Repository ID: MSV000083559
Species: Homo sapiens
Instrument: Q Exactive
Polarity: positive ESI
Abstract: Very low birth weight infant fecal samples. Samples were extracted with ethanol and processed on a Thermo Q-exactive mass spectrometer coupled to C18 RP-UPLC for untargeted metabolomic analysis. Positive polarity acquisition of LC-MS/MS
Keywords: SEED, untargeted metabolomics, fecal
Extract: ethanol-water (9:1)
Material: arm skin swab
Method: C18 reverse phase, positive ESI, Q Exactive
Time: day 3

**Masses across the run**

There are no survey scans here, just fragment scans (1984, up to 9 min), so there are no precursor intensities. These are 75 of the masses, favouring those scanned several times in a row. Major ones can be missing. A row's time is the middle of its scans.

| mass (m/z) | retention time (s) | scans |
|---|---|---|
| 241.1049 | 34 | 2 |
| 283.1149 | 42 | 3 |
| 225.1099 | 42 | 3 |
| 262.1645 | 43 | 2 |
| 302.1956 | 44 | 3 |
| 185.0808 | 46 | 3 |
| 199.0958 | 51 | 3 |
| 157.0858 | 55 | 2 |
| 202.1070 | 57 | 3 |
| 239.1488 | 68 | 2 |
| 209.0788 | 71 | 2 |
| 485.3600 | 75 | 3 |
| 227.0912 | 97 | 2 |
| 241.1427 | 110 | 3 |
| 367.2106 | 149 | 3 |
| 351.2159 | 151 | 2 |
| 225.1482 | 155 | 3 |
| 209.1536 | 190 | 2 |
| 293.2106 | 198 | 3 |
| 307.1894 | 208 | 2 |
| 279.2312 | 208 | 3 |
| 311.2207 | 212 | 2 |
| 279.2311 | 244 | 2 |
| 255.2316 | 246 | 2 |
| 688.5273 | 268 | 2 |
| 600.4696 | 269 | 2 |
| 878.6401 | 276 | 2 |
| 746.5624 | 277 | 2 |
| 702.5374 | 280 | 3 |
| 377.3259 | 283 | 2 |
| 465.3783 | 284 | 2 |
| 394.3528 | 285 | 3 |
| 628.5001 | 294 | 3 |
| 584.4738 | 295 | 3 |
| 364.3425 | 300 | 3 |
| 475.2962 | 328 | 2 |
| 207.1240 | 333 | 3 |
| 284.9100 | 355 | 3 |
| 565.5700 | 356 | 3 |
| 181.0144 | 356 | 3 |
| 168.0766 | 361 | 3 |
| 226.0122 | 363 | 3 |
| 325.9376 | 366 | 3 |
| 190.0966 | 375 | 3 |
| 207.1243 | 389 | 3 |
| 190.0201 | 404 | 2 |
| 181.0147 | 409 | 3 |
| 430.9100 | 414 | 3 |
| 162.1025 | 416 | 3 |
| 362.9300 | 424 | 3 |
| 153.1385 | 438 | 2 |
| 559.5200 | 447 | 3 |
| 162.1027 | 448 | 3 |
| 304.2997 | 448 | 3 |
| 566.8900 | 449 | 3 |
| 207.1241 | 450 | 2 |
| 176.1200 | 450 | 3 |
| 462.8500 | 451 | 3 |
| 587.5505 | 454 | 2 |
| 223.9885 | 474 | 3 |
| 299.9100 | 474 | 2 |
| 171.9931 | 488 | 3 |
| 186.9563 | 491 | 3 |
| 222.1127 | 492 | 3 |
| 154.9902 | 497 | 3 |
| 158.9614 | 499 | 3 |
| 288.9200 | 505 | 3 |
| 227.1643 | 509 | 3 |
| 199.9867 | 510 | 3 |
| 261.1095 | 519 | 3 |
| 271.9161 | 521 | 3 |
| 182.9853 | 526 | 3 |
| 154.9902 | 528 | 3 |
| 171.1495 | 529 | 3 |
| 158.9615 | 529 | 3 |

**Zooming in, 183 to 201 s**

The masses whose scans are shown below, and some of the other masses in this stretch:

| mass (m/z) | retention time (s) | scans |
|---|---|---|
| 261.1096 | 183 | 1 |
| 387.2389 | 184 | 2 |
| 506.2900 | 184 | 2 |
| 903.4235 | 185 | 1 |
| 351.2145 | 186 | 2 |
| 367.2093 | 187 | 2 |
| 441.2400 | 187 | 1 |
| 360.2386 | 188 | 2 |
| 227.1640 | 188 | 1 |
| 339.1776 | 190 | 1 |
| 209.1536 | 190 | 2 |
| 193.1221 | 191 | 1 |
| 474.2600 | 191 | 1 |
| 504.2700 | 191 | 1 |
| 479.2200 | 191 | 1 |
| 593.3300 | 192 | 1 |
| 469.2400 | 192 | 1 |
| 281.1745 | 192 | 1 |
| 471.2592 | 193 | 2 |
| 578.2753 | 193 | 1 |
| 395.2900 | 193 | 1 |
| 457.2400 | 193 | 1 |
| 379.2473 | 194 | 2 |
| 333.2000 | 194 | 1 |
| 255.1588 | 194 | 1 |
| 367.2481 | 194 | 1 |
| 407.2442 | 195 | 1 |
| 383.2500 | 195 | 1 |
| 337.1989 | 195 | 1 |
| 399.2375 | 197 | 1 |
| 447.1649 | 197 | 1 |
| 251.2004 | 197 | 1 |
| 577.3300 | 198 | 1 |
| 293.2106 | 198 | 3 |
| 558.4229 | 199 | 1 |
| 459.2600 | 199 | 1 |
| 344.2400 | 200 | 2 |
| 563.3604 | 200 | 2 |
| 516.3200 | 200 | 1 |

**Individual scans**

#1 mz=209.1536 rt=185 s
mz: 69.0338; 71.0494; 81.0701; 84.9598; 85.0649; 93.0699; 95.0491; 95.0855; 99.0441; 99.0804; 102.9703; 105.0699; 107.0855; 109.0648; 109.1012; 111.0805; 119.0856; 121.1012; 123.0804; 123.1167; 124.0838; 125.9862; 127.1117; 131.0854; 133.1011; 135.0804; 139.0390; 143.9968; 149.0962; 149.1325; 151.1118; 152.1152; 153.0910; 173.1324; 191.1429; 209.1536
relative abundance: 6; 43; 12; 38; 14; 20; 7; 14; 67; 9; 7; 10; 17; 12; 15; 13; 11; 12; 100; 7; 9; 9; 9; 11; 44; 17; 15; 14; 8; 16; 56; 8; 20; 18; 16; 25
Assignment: C13H21O2+; most likely C13H20O2 as [M+H]+. No structure assigned.
Fragment ions: 209.1536 C13H21O2+ precursor | 191.1429 C13H19O+ | 173.1324 C13H17+ | 153.0910 C9H13O2+ | 151.1118 C10H15O+ | 149.1325 C11H17+ | 149.0962 C10H13O+ | 135.0804 C9H11O+ | 133.1011 C10H13+ | 131.0854 C10H11+ | 127.1117 C8H15O+ | 123.1167 C9H15+ | 121.1012 C9H13+ | 119.0856 C9H11+ | 111.0805 C7H11O+ | 109.1012 C8H13+ | 109.0648 C7H9O+ | 107.0855 C8H11+ | 105.0699 C8H9+ | 99.0804 C6H11O+ | 99.0441 C5H7O2+ | 95.0855 C7H11+ | 95.0491 C6H7O+ | 93.0699 C7H9+ | 85.0649 C5H9O+ | 81.0701 C6H9+ | 71.0494 C4H7O+ | 69.0338 C4H5O+
Structure candidates for C13H20O2 [M+H]+, most likely first: CC(=O)C=CC12OC1(C)CCCC2(C)C, p=0.11 | 3,5,5-trimethyl-4-(3-oxobutyl)cyclohex-2-en-1-one, CC(=O)CCC1C(C)=CC(=O)CC1(C)C, p=0.09 | something else, p=0.80

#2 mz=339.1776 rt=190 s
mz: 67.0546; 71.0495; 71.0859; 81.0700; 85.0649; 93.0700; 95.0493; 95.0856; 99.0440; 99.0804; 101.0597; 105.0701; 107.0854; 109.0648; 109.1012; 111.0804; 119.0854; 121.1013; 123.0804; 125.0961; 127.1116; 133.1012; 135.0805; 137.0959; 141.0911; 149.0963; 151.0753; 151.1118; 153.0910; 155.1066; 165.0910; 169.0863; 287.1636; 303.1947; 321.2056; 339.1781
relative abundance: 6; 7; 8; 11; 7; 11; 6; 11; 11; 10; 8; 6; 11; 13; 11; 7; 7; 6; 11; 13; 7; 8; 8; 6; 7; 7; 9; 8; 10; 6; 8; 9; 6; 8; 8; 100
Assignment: C16H28NaO6+; most likely C16H28O6 as [M+Na]+. No structure assigned. Another ion of the same compound would help confirm this.
Fragment ions: 339.1781 C16H28NaO6+ precursor | 169.0863 C9H13O3+ | 165.0910 C10H13O2+ | 155.1066 C9H15O2+ | 153.0910 C9H13O2+ | 151.1118 C10H15O+ | 151.0753 C9H11O2+ | 149.0963 C10H13O+ | 141.0911 C8H13O2+ | 137.0959 C9H13O+ | 135.0805 C9H11O+ | 133.1012 C10H13+ | 127.1116 C8H15O+ | 121.1013 C9H13+ | 119.0854 C9H11+ | 111.0804 C7H11O+ | 109.1012 C8H13+ | 109.0648 C7H9O+ | 107.0854 C8H11+ | 105.0701 C8H9+ | 101.0597 C5H9O2+ | 99.0804 C6H11O+ | 99.0440 C5H7O2+ | 95.0856 C7H11+ | 95.0493 C6H7O+ | 93.0700 C7H9+ | 85.0649 C5H9O+ | 81.0700 C6H9+ | 71.0859 C5H11+ | 71.0495 C4H7O+ | 67.0546 C5H7+

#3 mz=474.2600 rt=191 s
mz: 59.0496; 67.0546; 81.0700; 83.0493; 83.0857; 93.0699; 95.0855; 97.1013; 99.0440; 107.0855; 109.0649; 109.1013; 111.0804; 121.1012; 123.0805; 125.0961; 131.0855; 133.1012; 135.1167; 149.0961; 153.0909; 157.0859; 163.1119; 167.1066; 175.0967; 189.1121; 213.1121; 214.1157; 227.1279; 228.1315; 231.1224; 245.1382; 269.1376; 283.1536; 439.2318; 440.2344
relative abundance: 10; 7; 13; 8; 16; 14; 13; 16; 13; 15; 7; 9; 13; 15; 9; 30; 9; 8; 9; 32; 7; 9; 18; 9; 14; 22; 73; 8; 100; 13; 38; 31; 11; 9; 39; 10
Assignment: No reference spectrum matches. No confident formula. By mass alone: 135.1167 C10H15+, 133.1012 C10H13+, 131.0855 C10H11+, 121.1012 C9H13+, 109.1013 C8H13+, 107.0855 C8H11+, 97.1013 C7H13+, 95.0855 C7H11+, 93.0699 C7H9+, 83.0857 C6H11+, 81.0700 C6H9+, 67.0546 C5H7+, 59.0496 C3H7O+.

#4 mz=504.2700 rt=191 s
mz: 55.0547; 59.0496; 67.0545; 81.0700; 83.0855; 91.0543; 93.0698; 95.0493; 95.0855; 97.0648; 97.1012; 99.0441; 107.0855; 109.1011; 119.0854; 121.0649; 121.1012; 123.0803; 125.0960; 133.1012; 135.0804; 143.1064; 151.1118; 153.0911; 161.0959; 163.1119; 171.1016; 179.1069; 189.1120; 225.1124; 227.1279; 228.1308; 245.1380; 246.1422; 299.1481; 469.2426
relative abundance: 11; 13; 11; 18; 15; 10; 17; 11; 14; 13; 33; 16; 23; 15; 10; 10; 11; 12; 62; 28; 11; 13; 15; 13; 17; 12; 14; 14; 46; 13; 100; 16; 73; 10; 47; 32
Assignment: [M+K]+ of C26H43NO6; a weak lead is glycocholic acid, CC(CCC(=O)NCC(=O)O)C1CCC2C3C(O)CC4CC(O)CCC4(C)C3CC(O)C12C or something close to it. Another ion of the same compound would help confirm this.
Fragment ions: 299.1481 C15H23O6+ | 245.1380 C12H21O5+ | 227.1279 C12H19O4+ | 225.1124 C12H17O4+ | 189.1120 C9H17O4+ | 179.1069 C11H15O2+ | 171.1016 C9H15O3+ | 163.1119 C11H15O+ | 161.0959 C11H13O+ | 153.0911 C9H13O2+ | 151.1118 C10H15O+ | 143.1064 C8H15O2+ | 135.0804 C9H11O+ | 133.1012 C10H13+ | 121.1012 C9H13+ | 121.0649 C8H9O+ | 119.0854 C9H11+ | 109.1011 C8H13+ | 107.0855 C8H11+ | 99.0441 C5H7O2+ | 97.1012 C7H13+ | 97.0648 C6H9O+ | 95.0855 C7H11+ | 95.0493 C6H7O+ | 93.0698 C7H9+ | 91.0543 C7H7+ | 83.0855 C6H11+ | 81.0700 C6H9+ | 67.0545 C5H7+ | 59.0496 C3H7O+ | 55.0547 C4H7+

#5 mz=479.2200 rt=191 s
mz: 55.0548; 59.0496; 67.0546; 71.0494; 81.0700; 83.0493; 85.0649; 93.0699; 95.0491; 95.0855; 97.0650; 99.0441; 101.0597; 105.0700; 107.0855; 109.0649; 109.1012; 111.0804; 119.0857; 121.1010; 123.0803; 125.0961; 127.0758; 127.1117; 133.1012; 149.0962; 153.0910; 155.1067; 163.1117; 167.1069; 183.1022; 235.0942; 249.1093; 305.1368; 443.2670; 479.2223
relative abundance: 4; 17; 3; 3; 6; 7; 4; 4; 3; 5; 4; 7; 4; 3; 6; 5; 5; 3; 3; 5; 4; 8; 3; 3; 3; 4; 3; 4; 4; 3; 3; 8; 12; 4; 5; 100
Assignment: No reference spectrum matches. No confident formula. By mass alone: 133.1012 C10H13+, 127.0758 C7H11O2+, 121.1010 C9H13+, 119.0857 C9H11+, 109.1012 C8H13+, 107.0855 C8H11+, 105.0700 C8H9+, 95.0855 C7H11+, 93.0699 C7H9+, 81.0700 C6H9+, 71.0494 C4H7O+, 67.0546 C5H7+, 59.0496 C3H7O+, 55.0548 C4H7+.

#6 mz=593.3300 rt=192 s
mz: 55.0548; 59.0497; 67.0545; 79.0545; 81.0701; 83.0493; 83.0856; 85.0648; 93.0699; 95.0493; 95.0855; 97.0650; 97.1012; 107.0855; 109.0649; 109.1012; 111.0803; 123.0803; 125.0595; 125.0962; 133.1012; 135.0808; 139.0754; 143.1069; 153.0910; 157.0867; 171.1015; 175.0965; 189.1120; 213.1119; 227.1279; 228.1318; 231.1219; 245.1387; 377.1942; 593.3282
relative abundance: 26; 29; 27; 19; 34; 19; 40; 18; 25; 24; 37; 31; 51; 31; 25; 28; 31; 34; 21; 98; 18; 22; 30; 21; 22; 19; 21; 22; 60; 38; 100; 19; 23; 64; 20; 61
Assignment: Ion formula probably C32H49O10+. Another ion of the same compound would help confirm this.
Fragment ions: 593.3282 C32H49O10+ precursor | 377.1942 C21H29O6+ | 245.1387 C12H21O5+ | 231.1219 C11H19O5+ | 227.1279 C12H19O4+ | 213.1119 C11H17O4+ | 189.1120 C9H17O4+ | 175.0965 C8H15O4+ | 171.1015 C9H15O3+ | 157.0867 C8H13O3+ | 153.0910 C9H13O2+ | 143.1069 C8H15O2+ | 139.0754 C8H11O2+ | 135.0808 C9H11O+ | 133.1012 C10H13+ | 125.0595 C7H9O2+ | 111.0803 C7H11O+ | 109.1012 C8H13+ | 109.0649 C7H9O+ | 107.0855 C8H11+ | 97.1012 C7H13+ | 97.0650 C6H9O+ | 95.0855 C7H11+ | 95.0493 C6H7O+ | 93.0699 C7H9+ | 85.0648 C5H9O+ | 83.0856 C6H11+ | 83.0493 C5H7O+ | 81.0701 C6H9+ | 79.0545 C6H7+ | 67.0545 C5H7+ | 59.0497 C3H7O+ | 55.0548 C4H7+

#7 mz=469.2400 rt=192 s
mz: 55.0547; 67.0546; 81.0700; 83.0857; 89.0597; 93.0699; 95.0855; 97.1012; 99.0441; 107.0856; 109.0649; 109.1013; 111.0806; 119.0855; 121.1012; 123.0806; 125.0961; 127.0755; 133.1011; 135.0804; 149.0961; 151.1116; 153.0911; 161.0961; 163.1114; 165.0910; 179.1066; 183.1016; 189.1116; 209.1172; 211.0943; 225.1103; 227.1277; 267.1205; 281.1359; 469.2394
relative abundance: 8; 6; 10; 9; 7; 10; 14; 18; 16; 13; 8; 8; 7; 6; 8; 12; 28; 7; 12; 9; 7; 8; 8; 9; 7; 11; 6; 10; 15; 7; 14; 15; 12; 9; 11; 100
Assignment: Ion formula probably C22H38NaO9+.
Fragment ions: 469.2394 C22H38NaO9+ precursor | 281.1359 C13H22NaO5+ | 267.1205 C12H20NaO5+ | 227.1277 C12H19O4+ | 225.1103 C10H18NaO4+ | 211.0943 C9H16NaO4+ | 209.1172 C12H17O3+ | 189.1116 C9H17O4+ | 183.1016 C10H15O3+ | 179.1066 C11H15O2+ | 165.0910 C10H13O2+ | 163.1114 C11H15O+ | 161.0961 C11H13O+ | 153.0911 C9H13O2+ | 151.1116 C10H15O+ | 149.0961 C10H13O+ | 135.0804 C9H11O+ | 133.1011 C10H13+ | 127.0755 C7H11O2+ | 121.1012 C9H13+ | 119.0855 C9H11+ | 111.0806 C7H11O+ | 109.1013 C8H13+ | 109.0649 C7H9O+ | 107.0856 C8H11+ | 99.0441 C5H7O2+ | 97.1012 C7H13+ | 95.0855 C7H11+ | 93.0699 C7H9+ | 89.0597 C4H9O2+ | 83.0857 C6H11+ | 81.0700 C6H9+ | 67.0546 C5H7+ | 55.0547 C4H7+

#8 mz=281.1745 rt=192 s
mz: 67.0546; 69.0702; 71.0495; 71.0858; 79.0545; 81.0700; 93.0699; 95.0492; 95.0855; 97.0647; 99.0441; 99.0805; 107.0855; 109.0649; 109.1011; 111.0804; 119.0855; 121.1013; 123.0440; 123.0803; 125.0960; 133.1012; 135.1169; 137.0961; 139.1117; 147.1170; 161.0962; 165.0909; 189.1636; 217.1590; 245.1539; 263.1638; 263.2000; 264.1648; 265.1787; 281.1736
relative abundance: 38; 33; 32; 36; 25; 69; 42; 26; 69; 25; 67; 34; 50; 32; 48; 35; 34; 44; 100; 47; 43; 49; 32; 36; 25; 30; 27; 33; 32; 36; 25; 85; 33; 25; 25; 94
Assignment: Composition C16H25O4+; not identified further. This scan alone may not settle the call.
Fragment ions: 281.1736 C16H25O4+ precursor | 263.1638 C16H23O3+ | 245.1539 C16H21O2+ | 217.1590 C15H21O+ | 189.1636 C14H21+ | 165.0909 C10H13O2+ | 161.0962 C11H13O+ | 147.1170 C11H15+ | 139.1117 C9H15O+ | 137.0961 C9H13O+ | 135.1169 C10H15+ | 133.1012 C10H13+ | 123.0440 C7H7O2+ | 121.1013 C9H13+ | 119.0855 C9H11+ | 111.0804 C7H11O+ | 109.1011 C8H13+ | 109.0649 C7H9O+ | 107.0855 C8H11+ | 99.0805 C6H11O+ | 99.0441 C5H7O2+ | 97.0647 C6H9O+ | 95.0855 C7H11+ | 95.0492 C6H7O+ | 93.0699 C7H9+ | 81.0700 C6H9+ | 79.0545 C6H7+ | 71.0858 C5H11+ | 71.0495 C4H7O+ | 69.0702 C5H9+ | 67.0546 C5H7+

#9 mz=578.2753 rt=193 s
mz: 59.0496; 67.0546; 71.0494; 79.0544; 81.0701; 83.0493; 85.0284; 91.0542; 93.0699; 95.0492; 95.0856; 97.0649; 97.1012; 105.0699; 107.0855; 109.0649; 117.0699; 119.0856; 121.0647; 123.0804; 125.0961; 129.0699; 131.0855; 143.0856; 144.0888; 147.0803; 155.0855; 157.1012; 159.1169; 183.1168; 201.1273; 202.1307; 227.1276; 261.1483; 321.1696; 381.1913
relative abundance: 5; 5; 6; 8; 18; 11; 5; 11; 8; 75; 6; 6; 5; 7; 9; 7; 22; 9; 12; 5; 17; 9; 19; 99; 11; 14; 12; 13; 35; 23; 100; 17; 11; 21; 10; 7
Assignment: C26H44NO13+; most likely C26H40O13 as [M+NH4]+. No structure assigned.
Fragment ions: 381.1913 C20H29O7+ | 321.1696 C18H25O5+ | 261.1483 C16H21O3+ | 227.1276 C12H19O4+ | 201.1273 C14H17O+ | 183.1168 C14H15+ | 159.1169 C12H15+ | 157.1012 C12H13+ | 155.0855 C12H11+ | 147.0803 C10H11O+ | 143.0856 C11H11+ | 131.0855 C10H11+ | 129.0699 C10H9+ | 121.0647 C8H9O+ | 119.0856 C9H11+ | 117.0699 C9H9+ | 109.0649 C7H9O+ | 107.0855 C8H11+ | 105.0699 C8H9+ | 97.1012 C7H13+ | 97.0649 C6H9O+ | 95.0856 C7H11+ | 95.0492 C6H7O+ | 93.0699 C7H9+ | 91.0542 C7H7+ | 85.0284 C4H5O2+ | 83.0493 C5H7O+ | 81.0701 C6H9+ | 79.0544 C6H7+ | 71.0494 C4H7O+ | 67.0546 C5H7+ | 59.0496 C3H7O+

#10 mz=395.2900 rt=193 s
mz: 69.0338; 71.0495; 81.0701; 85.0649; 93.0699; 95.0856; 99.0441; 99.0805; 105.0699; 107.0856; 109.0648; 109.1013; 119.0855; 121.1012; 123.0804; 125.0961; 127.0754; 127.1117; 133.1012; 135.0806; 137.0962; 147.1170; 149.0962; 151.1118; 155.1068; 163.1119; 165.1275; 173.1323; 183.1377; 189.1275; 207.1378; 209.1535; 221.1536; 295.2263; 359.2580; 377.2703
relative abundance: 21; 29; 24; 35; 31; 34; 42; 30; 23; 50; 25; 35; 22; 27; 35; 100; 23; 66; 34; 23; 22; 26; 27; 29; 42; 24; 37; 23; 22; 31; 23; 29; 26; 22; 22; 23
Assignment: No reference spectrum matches. No confident formula. By mass alone: 173.1323 C13H17+, 147.1170 C11H15+, 133.1012 C10H13+, 121.1012 C9H13+, 119.0855 C9H11+, 109.1013 C8H13+, 107.0856 C8H11+, 105.0699 C8H9+, 95.0856 C7H11+, 93.0699 C7H9+, 81.0701 C6H9+, 71.0495 C4H7O+, 69.0338 C4H5O+.

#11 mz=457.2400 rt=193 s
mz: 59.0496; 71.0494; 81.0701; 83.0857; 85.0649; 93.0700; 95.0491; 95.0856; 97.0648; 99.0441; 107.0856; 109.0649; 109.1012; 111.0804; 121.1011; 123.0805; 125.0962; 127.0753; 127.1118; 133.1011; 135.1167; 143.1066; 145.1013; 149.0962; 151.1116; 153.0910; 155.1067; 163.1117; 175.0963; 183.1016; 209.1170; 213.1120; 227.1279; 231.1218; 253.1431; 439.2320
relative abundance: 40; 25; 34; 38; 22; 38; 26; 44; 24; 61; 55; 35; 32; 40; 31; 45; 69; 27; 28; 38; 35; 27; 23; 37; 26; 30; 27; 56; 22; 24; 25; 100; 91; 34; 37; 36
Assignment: Ion formula probably C21H38NaO9+. Another ion of the same compound would help confirm this.
Fragment ions: 439.2320 C21H36NaO8+ | 253.1431 C14H21O4+ | 231.1218 C11H19O5+ | 227.1279 C12H19O4+ | 213.1120 C11H17O4+ | 209.1170 C12H17O3+ | 183.1016 C10H15O3+ | 175.0963 C8H15O4+ | 163.1117 C11H15O+ | 155.1067 C9H15O2+ | 153.0910 C9H13O2+ | 151.1116 C10H15O+ | 149.0962 C10H13O+ | 145.1013 C11H13+ | 143.1066 C8H15O2+ | 135.1167 C10H15+ | 133.1011 C10H13+ | 127.1118 C8H15O+ | 127.0753 C7H11O2+ | 121.1011 C9H13+ | 111.0804 C7H11O+ | 109.1012 C8H13+ | 109.0649 C7H9O+ | 107.0856 C8H11+ | 99.0441 C5H7O2+ | 97.0648 C6H9O+ | 95.0856 C7H11+ | 95.0491 C6H7O+ | 93.0700 C7H9+ | 85.0649 C5H9O+ | 83.0857 C6H11+ | 81.0701 C6H9+ | 71.0494 C4H7O+ | 59.0496 C3H7O+

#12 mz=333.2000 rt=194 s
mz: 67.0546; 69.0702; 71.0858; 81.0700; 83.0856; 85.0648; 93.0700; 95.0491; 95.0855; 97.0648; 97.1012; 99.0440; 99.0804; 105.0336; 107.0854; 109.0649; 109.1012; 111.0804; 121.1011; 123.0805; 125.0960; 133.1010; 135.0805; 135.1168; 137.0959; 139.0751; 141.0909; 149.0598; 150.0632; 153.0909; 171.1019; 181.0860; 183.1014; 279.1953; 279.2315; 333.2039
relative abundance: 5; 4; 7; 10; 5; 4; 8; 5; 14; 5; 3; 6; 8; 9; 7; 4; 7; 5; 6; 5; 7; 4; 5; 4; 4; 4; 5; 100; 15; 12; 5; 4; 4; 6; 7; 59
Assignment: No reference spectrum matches. Ranked ion formulas (unconfirmed): C15H29N2O6+ 0.08. By mass alone: 121.1011 C9H13+, 109.1012 C8H13+, 107.0854 C8H11+, 95.0855 C7H11+, 93.0700 C7H9+, 81.0700 C6H9+, 71.0858 C5H11+, 67.0546 C5H7+.

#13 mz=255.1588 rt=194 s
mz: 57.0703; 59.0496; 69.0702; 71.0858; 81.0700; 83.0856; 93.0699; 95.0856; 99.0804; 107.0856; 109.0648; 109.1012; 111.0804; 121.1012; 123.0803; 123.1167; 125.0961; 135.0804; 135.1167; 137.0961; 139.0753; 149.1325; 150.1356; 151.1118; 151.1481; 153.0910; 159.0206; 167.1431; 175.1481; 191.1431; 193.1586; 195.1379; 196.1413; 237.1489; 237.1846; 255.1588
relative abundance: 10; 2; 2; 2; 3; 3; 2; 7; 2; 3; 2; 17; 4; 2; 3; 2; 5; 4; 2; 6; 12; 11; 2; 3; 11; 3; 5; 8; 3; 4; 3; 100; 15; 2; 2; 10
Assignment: C14H23O4+; most likely C14H22O4 as [M+H]+. No structure assigned.
Fragment ions: 255.1588 C14H23O4+ precursor | 195.1379 C12H19O2+ | 167.1431 C11H19O+ | 151.1481 C11H19+ | 149.1325 C11H17+ | 139.0753 C8H11O2+ | 137.0961 C9H13O+ | 109.1012 C8H13+ | 95.0856 C7H11+ | 57.0703 C4H9+

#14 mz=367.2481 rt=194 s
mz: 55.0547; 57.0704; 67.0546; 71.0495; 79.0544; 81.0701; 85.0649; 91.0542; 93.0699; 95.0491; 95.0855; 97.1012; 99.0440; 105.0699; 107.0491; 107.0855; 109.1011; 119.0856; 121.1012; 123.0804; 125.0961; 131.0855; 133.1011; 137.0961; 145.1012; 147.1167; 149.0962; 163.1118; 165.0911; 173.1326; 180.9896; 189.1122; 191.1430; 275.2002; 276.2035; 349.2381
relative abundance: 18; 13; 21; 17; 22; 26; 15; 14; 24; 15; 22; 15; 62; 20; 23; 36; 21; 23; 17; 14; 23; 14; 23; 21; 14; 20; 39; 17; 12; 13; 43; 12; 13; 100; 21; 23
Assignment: A weak lead: MG 18:4;O, C21H34O5, [M+H]+.
Fragment ions: 349.2381 C21H33O4+ | 275.2002 C18H27O2+ | 191.1430 C13H19O+ | 189.1122 C9H17O4+ | 173.1326 C13H17+ | 165.0911 C10H13O2+ | 163.1118 C11H15O+ | 149.0962 C10H13O+ | 147.1167 C11H15+ | 145.1012 C11H13+ | 137.0961 C9H13O+ | 133.1011 C10H13+ | 131.0855 C10H11+ | 121.1012 C9H13+ | 119.0856 C9H11+ | 109.1011 C8H13+ | 107.0855 C8H11+ | 107.0491 C7H7O+ | 105.0699 C8H9+ | 99.0440 C5H7O2+ | 97.1012 C7H13+ | 95.0855 C7H11+ | 95.0491 C6H7O+ | 93.0699 C7H9+ | 91.0542 C7H7+ | 85.0649 C5H9O+ | 81.0701 C6H9+ | 79.0544 C6H7+ | 71.0495 C4H7O+ | 67.0546 C5H7+ | 57.0704 C4H9+ | 55.0547 C4H7+

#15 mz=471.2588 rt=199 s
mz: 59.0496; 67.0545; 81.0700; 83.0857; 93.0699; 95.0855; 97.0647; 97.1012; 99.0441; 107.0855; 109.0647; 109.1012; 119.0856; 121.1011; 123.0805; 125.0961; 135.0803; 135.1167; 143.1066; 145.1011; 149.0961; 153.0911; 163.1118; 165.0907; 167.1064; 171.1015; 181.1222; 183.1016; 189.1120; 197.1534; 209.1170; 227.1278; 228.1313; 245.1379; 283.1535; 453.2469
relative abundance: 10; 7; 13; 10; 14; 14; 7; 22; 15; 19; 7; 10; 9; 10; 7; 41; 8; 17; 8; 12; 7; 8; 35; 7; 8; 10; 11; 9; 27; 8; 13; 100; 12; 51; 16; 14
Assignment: C24H39O9+; most likely C24H38O9 as [M+H]+. No structure assigned.
Fragment ions: 453.2469 C24H37O8+ | 283.1535 C15H23O5+ | 245.1379 C12H21O5+ | 227.1278 C12H19O4+ | 209.1170 C12H17O3+ | 197.1534 C12H21O2+ | 189.1120 C9H17O4+ | 183.1016 C10H15O3+ | 181.1222 C11H17O2+ | 171.1015 C9H15O3+ | 167.1064 C10H15O2+ | 165.0907 C10H13O2+ | 163.1118 C11H15O+ | 153.0911 C9H13O2+ | 149.0961 C10H13O+ | 145.1011 C11H13+ | 143.1066 C8H15O2+ | 135.1167 C10H15+ | 135.0803 C9H11O+ | 121.1011 C9H13+ | 119.0856 C9H11+ | 109.1012 C8H13+ | 109.0647 C7H9O+ | 107.0855 C8H11+ | 99.0441 C5H7O2+ | 97.1012 C7H13+ | 97.0647 C6H9O+ | 95.0855 C7H11+ | 93.0699 C7H9+ | 83.0857 C6H11+ | 81.0700 C6H9+ | 67.0545 C5H7+ | 59.0496 C3H7O+

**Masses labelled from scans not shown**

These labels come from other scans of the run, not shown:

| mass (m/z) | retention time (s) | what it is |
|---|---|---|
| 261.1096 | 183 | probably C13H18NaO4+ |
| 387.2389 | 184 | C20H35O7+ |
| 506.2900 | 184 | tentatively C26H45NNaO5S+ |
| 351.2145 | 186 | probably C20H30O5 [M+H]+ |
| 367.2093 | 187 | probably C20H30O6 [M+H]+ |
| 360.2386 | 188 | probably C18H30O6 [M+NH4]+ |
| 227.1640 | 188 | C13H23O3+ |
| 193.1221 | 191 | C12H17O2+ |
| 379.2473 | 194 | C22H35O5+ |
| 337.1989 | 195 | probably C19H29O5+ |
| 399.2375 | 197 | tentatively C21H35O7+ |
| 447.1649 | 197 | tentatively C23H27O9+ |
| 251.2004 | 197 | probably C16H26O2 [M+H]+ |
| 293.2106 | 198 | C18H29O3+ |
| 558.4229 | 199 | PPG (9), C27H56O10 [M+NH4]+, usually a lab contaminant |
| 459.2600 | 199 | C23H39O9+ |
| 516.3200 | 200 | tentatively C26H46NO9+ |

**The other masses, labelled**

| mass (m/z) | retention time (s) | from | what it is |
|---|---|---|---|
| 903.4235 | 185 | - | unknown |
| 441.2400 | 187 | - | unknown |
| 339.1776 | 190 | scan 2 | probably C16H28O6 [M+Na]+ |
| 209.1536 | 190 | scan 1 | probably C13H20O2 [M+H]+ |
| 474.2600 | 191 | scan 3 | unknown |
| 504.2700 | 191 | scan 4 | tentatively glycocholic acid or an isomer, C26H43NO6 [M+K]+ |
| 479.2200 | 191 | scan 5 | unknown |
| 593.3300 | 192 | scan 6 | tentatively C32H49O10+ |
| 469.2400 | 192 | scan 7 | tentatively C22H38NaO9+ |
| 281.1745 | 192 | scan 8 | probably C16H25O4+ |
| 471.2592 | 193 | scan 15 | probably C24H38O9 [M+H]+ |
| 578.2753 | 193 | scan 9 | probably C26H40O13 [M+NH4]+ |
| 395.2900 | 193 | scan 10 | unknown |
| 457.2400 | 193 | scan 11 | tentatively C21H38NaO9+ |
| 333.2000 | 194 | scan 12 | unknown |
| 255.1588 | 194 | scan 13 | probably C14H22O4 [M+H]+ |
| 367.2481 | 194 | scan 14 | tentatively MG 18:4;O, C21H34O5 [M+H]+ |
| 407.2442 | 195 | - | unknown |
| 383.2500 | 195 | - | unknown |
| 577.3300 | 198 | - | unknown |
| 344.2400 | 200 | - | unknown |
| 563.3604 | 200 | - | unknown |